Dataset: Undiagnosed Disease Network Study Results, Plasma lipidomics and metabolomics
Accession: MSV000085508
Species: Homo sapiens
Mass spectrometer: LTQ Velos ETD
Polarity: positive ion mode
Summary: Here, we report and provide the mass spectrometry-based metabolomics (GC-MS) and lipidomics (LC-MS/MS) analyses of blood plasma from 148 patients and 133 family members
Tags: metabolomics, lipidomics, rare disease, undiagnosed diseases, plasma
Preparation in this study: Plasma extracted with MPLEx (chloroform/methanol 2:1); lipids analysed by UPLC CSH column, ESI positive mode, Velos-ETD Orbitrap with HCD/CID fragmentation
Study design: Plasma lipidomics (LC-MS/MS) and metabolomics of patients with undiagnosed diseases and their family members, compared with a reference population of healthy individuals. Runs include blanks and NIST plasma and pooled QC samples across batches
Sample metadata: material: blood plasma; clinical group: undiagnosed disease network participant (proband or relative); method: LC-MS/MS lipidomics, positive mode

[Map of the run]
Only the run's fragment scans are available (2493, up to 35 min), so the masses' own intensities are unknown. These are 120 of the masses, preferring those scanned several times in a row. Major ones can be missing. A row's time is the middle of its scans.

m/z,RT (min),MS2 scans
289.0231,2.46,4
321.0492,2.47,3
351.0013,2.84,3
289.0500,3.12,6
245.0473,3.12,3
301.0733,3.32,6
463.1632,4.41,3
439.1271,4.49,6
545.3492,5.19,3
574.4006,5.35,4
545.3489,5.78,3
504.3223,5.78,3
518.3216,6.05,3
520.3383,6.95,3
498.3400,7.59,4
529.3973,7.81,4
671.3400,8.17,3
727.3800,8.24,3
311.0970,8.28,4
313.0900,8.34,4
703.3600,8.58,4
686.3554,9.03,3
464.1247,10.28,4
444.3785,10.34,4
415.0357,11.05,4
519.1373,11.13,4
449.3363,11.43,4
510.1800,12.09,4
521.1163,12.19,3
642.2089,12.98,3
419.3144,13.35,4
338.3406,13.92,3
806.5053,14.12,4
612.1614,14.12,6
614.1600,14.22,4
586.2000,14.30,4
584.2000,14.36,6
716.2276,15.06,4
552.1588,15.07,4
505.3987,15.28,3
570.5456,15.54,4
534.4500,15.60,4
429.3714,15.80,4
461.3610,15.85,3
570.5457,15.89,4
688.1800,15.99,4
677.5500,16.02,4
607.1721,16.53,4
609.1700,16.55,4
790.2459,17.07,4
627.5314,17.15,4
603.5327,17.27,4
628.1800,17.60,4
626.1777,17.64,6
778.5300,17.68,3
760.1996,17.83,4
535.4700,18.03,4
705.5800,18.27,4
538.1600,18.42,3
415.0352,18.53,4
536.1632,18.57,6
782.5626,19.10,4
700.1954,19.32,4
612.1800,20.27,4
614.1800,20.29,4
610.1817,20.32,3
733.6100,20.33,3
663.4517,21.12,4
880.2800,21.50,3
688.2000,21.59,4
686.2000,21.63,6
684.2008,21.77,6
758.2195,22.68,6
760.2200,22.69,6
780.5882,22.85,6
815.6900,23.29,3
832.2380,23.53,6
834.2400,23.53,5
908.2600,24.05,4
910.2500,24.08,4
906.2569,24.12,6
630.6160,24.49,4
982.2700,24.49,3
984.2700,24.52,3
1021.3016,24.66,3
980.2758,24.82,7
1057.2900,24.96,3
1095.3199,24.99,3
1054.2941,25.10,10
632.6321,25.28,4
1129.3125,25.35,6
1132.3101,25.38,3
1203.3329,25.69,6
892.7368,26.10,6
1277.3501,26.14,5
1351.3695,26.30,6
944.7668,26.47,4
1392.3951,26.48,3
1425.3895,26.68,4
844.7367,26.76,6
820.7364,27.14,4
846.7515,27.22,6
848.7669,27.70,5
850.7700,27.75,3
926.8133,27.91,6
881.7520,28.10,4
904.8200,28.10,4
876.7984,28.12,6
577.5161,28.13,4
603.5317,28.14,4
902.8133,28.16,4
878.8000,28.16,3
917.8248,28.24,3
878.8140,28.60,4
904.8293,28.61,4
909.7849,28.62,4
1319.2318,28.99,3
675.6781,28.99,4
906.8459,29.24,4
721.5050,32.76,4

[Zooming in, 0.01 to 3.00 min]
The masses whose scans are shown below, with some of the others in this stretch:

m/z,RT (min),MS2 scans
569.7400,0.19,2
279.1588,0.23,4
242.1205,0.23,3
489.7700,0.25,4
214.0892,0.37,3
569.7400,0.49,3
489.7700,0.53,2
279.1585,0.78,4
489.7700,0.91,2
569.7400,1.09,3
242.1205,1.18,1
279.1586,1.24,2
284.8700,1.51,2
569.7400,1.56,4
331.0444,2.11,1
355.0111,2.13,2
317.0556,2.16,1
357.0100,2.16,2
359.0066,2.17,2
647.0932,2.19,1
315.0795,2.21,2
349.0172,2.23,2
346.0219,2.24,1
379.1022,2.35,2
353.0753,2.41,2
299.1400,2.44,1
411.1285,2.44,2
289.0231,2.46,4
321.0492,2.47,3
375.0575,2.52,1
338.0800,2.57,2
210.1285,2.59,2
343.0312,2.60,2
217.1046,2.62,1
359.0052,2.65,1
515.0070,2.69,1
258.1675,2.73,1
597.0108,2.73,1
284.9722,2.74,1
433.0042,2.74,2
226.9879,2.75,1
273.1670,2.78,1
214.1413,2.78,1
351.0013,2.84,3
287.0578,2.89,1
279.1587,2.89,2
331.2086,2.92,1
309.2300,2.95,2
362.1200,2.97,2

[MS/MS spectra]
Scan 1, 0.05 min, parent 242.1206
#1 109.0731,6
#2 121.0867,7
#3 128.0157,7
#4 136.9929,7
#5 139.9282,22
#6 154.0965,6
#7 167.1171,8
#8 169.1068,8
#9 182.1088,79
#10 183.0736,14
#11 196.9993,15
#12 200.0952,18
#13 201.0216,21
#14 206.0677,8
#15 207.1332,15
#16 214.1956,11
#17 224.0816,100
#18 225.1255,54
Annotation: Best ion formula, uncertain: C12H20NO2S+. This scan alone may not settle the call. Some main peaks are unassigned, so the spectrum may be mixed.

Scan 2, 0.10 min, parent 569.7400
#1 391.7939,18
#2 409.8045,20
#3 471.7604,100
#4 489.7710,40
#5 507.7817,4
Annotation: Likely inorganic or metal-containing ion.

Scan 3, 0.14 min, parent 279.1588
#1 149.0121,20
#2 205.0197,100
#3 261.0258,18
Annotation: Ion formula C16H23O4+; adduct and structure open. This scan alone may not settle the call. Some main peaks are unassigned, so the spectrum may be mixed.

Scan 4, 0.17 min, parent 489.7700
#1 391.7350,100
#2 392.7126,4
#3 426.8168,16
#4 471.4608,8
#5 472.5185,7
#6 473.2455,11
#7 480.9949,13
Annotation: Likely inorganic or metal-containing ion. This scan alone may not settle the call.

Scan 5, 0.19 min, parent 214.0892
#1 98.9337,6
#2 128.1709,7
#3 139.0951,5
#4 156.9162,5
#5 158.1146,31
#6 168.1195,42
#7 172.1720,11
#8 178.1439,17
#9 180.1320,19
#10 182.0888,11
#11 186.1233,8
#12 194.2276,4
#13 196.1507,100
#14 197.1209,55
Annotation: Best ion formula, uncertain: C10H16NO2S+. This scan alone may not settle the call. Some main peaks are unassigned, so the spectrum may be mixed.

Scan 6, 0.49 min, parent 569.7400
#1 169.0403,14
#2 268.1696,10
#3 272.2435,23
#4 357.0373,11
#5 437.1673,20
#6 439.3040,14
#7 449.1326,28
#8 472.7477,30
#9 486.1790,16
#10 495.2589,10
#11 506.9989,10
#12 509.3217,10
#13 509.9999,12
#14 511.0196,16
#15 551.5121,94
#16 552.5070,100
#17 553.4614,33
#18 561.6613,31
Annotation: Likely inorganic or metal-containing ion. This scan alone may not settle the call.

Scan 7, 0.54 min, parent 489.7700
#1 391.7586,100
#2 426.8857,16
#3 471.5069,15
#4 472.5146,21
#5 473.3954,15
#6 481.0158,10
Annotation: Likely inorganic or metal-containing ion. This scan alone may not settle the call.

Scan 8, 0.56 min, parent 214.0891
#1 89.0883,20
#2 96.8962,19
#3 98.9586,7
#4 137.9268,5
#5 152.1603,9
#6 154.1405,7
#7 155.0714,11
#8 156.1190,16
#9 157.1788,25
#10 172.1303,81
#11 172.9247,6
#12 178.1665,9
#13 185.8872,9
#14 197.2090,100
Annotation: Best ion formula, uncertain: C10H16NO2S+. This scan alone may not settle the call. Some main peaks are unassigned, so the spectrum may be mixed.

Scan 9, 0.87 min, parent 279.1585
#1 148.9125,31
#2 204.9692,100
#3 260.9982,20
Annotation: Best ion formula, uncertain: C16H23O4+. This scan alone may not settle the call. Some main peaks are unassigned, so the spectrum may be mixed.

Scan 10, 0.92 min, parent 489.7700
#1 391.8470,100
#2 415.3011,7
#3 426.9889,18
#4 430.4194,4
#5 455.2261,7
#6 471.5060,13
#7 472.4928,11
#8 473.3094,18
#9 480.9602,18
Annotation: Likely inorganic or metal-containing ion. This scan alone may not settle the call.

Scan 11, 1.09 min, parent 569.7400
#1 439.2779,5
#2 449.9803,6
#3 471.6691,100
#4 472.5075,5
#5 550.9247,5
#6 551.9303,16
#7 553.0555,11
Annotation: Likely inorganic or metal-containing ion. This scan alone may not settle the call.

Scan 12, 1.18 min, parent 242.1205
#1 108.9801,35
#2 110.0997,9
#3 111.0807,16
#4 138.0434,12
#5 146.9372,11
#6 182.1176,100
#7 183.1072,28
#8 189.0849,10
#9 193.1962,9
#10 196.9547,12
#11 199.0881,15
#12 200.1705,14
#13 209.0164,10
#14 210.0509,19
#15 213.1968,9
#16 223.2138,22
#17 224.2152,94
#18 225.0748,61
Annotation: Best ion formula, uncertain: C12H20NO2S+. Some main peaks are unassigned, so the spectrum may be mixed.

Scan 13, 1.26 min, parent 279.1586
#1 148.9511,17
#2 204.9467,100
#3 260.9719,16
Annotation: Best ion formula, uncertain: C16H23O4+. This scan alone may not settle the call. Some main peaks are unassigned, so the spectrum may be mixed.

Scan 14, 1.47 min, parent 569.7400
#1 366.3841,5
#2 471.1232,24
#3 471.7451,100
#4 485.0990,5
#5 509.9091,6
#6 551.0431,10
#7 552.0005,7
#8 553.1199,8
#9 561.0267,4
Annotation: Likely inorganic or metal-containing ion. This scan alone may not settle the call.

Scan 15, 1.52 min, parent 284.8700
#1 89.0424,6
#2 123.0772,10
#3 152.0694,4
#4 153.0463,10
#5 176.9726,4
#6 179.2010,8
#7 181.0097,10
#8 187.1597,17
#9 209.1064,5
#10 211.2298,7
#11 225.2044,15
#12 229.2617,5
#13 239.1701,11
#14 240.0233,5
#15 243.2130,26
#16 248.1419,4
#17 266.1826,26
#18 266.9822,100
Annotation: Likely inorganic or metal-containing ion. This scan alone may not settle the call.

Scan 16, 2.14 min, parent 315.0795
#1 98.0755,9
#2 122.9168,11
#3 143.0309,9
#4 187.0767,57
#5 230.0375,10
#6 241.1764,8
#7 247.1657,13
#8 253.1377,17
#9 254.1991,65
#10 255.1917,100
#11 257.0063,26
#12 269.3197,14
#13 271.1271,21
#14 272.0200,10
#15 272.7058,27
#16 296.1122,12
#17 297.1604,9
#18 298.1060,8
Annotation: Ion formula C10H16N2NaO8+; adduct and structure open. Another ion of the same compound would help confirm this.

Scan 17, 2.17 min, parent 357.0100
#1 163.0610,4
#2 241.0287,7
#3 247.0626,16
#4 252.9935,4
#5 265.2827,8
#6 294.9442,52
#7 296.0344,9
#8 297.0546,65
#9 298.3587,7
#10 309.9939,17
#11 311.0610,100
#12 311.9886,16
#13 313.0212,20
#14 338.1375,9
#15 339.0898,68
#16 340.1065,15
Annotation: Neutral losses: CO2 to 313.0212, CH3NO to 311.9886.

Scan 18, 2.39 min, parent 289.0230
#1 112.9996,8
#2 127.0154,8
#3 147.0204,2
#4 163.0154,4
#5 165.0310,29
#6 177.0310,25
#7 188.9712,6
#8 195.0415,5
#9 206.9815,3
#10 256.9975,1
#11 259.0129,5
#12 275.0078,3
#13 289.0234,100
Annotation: Likely COP1(=O)OCC2(CO1)COP(=O)(OC)OC2 (C7H14O8P2, [M+H]+).
Fragment ions: 112.9996 = CH6O4P+; 127.0154 = C2H8O4P+; 147.0204 = C5H8O3P+; 163.0154 = C5H8O4P+; 165.0310 = C5H10O4P+; 177.0310 = C6H10O4P+; 188.9712 = C2H7O6P2+; 195.0415 = C6H12O5P+ (loss of CH3O3P); 206.9815 = C2H9O7P2+ (loss of C5H6O); 256.9975 = C6H11O7P2+ (loss of CH4O); 259.0129 = C6H13O7P2+ (loss of CH2O); 275.0078 = C6H13O8P2+ (loss of CH2); 289.0234 = precursor
Structure candidates for C7H14O8P2 [M+H]+, most likely first: COP1(=O)OCC2(CO1)COP(=O)(OC)OC2 78%; other 22%

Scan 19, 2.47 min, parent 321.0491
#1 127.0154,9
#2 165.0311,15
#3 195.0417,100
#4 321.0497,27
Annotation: Tentative formulas, best first: C8H19O9P2+ 0.73; C14H15ClNaO5+ 0.15. If right, neutral C8H18O9P2, [M+H]+. Assuming C8H19O9P2+: assigned ions: 195.0417 C6H12O5P+, 165.0311 C5H10O4P+, 127.0154 C2H8O4P+.

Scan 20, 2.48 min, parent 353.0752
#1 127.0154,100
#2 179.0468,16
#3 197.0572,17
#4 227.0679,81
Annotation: Ion C9H23O10P2+, likely [M+H]+ of C9H22O10P2; structure open.
Fragment ions: 127.0154 = C2H8O4P+; 179.0468 = C6H12O4P+; 197.0572 = C6H14O5P+; 227.0679 = C7H16O6P+
Structure candidates for C9H22O10P2 [M+H]+, most likely first: COP(=O)(OC)OCC(CO)(CO)COP(=O)(OC)OC (in silico) 18%; other 82%

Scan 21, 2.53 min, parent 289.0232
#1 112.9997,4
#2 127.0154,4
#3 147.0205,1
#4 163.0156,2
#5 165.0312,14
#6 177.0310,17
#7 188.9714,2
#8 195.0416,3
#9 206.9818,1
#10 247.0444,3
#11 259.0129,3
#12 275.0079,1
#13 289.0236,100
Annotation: Likely COP1(=O)OCC2(CO1)COP(=O)(OC)OC2 (C7H14O8P2, [M+H]+).
Fragment ions: 112.9997 = CH6O4P+; 127.0154 = C2H8O4P+; 147.0205 = C5H8O3P+; 163.0156 = C5H8O4P+; 165.0312 = C5H10O4P+; 177.0310 = C6H10O4P+; 188.9714 = C2H7O6P2+; 195.0416 = C6H12O5P+ (loss of CH3O3P); 206.9818 = C2H9O7P2+ (loss of C5H6O); 259.0129 = C6H13O7P2+ (loss of CH2O); 275.0079 = C6H13O8P2+ (loss of CH2); 289.0236 = precursor
Structure candidates for C7H14O8P2 [M+H]+, most likely first: COP1(=O)OCC2(CO1)COP(=O)(OC)OC2 78%; other 22%

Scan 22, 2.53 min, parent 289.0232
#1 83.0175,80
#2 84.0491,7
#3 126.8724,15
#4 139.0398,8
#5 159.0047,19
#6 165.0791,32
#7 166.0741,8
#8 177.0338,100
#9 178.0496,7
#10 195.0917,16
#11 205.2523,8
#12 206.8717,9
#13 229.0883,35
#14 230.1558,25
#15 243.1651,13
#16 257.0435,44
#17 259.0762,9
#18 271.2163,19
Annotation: Ion formula C7H15O8P2+; adduct and structure open. This scan alone may not settle the call. Some main peaks are unassigned, so the spectrum may be mixed.

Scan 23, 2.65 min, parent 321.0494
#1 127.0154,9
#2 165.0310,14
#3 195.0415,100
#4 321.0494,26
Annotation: Tentative formulas, best first: C8H19O9P2+ 0.62. If right, neutral C8H18O9P2, [M+H]+. Assuming C8H19O9P2+: assigned product ions: 195.0415 C6H12O5P+, 165.0310 C5H10O4P+, 127.0154 C2H8O4P+.

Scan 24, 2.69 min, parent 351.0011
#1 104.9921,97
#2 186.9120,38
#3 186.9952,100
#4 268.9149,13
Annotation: Likely salt cluster ion: C8H12O8Na5+.

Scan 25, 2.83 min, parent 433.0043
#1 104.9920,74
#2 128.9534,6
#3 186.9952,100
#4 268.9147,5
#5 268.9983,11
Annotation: Likely salt cluster ion: C10H15O10Na6+.

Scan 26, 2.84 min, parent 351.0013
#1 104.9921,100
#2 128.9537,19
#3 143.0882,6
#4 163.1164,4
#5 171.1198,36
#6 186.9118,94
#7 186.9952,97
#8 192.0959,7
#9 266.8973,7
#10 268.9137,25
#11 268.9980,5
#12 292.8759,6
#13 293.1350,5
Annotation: Likely salt cluster ion: C8H12O8Na5+. This scan alone may not settle the call.

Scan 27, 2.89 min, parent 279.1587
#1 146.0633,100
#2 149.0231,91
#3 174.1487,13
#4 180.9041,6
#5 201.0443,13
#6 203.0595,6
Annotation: Ion formula C16H23O4+; adduct and structure open. This scan alone may not settle the call.

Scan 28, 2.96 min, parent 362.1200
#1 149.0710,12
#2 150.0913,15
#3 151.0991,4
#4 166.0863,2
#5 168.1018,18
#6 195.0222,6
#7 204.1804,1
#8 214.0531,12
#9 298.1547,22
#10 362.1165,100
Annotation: Small ions: 168.1018 C9H14NO2+, 166.0863 C9H12NO2+, 150.0913 C9H12NO+.

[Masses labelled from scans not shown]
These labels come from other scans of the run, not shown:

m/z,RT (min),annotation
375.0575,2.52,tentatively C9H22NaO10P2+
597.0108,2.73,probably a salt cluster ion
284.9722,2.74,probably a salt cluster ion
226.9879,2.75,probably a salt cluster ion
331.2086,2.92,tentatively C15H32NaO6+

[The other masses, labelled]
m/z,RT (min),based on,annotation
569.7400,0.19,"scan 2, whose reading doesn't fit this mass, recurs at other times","unknown (perhaps background, or a peak's tail)"
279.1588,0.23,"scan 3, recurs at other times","probably C16H23O4+ (the spectrum may be mixed) (perhaps background, or a peak's tail)"
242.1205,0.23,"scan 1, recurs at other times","tentatively C12H20NO2S+ (the spectrum may be mixed) (perhaps background, or a peak's tail)"
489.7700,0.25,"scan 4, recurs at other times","probably an inorganic or metal-containing ion (perhaps background, or a peak's tail)"
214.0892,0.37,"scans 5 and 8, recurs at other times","tentatively C10H16NO2S+ (the spectrum may be mixed) (perhaps background, or a peak's tail)"
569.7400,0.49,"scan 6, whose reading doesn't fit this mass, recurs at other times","unknown (perhaps background, or a peak's tail)"
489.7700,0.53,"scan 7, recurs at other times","probably an inorganic or metal-containing ion (perhaps background, or a peak's tail)"
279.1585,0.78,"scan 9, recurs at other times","tentatively C16H23O4+ (the spectrum may be mixed) (perhaps background, or a peak's tail)"
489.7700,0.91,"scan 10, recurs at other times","probably an inorganic or metal-containing ion (perhaps background, or a peak's tail)"
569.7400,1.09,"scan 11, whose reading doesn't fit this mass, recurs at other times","unknown (perhaps background, or a peak's tail)"
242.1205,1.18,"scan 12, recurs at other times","tentatively C12H20NO2S+ (the spectrum may be mixed) (perhaps background, or a peak's tail)"
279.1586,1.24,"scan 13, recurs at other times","tentatively C16H23O4+ (the spectrum may be mixed) (perhaps background, or a peak's tail)"
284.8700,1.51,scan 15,probably an inorganic or metal-containing ion
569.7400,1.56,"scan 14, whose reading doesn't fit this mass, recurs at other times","unknown (perhaps background, or a peak's tail)"
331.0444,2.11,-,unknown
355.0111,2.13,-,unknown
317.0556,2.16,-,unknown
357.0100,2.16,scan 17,unknown
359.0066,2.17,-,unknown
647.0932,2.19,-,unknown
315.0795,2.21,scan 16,probably C10H16N2NaO8+
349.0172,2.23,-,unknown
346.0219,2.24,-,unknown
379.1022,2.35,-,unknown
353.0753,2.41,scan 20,probably C9H22O10P2 [M+H]+
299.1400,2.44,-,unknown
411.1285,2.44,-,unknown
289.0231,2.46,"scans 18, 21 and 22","likely COP1(=O)OCC2(CO1)COP(=O)(OC)OC2, C7H14O8P2 [M+H]+, usually a lab contaminant"
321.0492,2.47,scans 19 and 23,unknown
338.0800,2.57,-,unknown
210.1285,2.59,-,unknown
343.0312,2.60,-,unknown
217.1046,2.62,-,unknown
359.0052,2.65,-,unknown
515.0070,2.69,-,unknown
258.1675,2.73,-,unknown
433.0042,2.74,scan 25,probably a salt cluster ion
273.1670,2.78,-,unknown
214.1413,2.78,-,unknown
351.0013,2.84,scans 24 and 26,probably a salt cluster ion
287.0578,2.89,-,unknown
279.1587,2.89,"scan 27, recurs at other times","probably C16H23O4+ (perhaps background, or a peak's tail)"
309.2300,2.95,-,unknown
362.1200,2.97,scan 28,unknown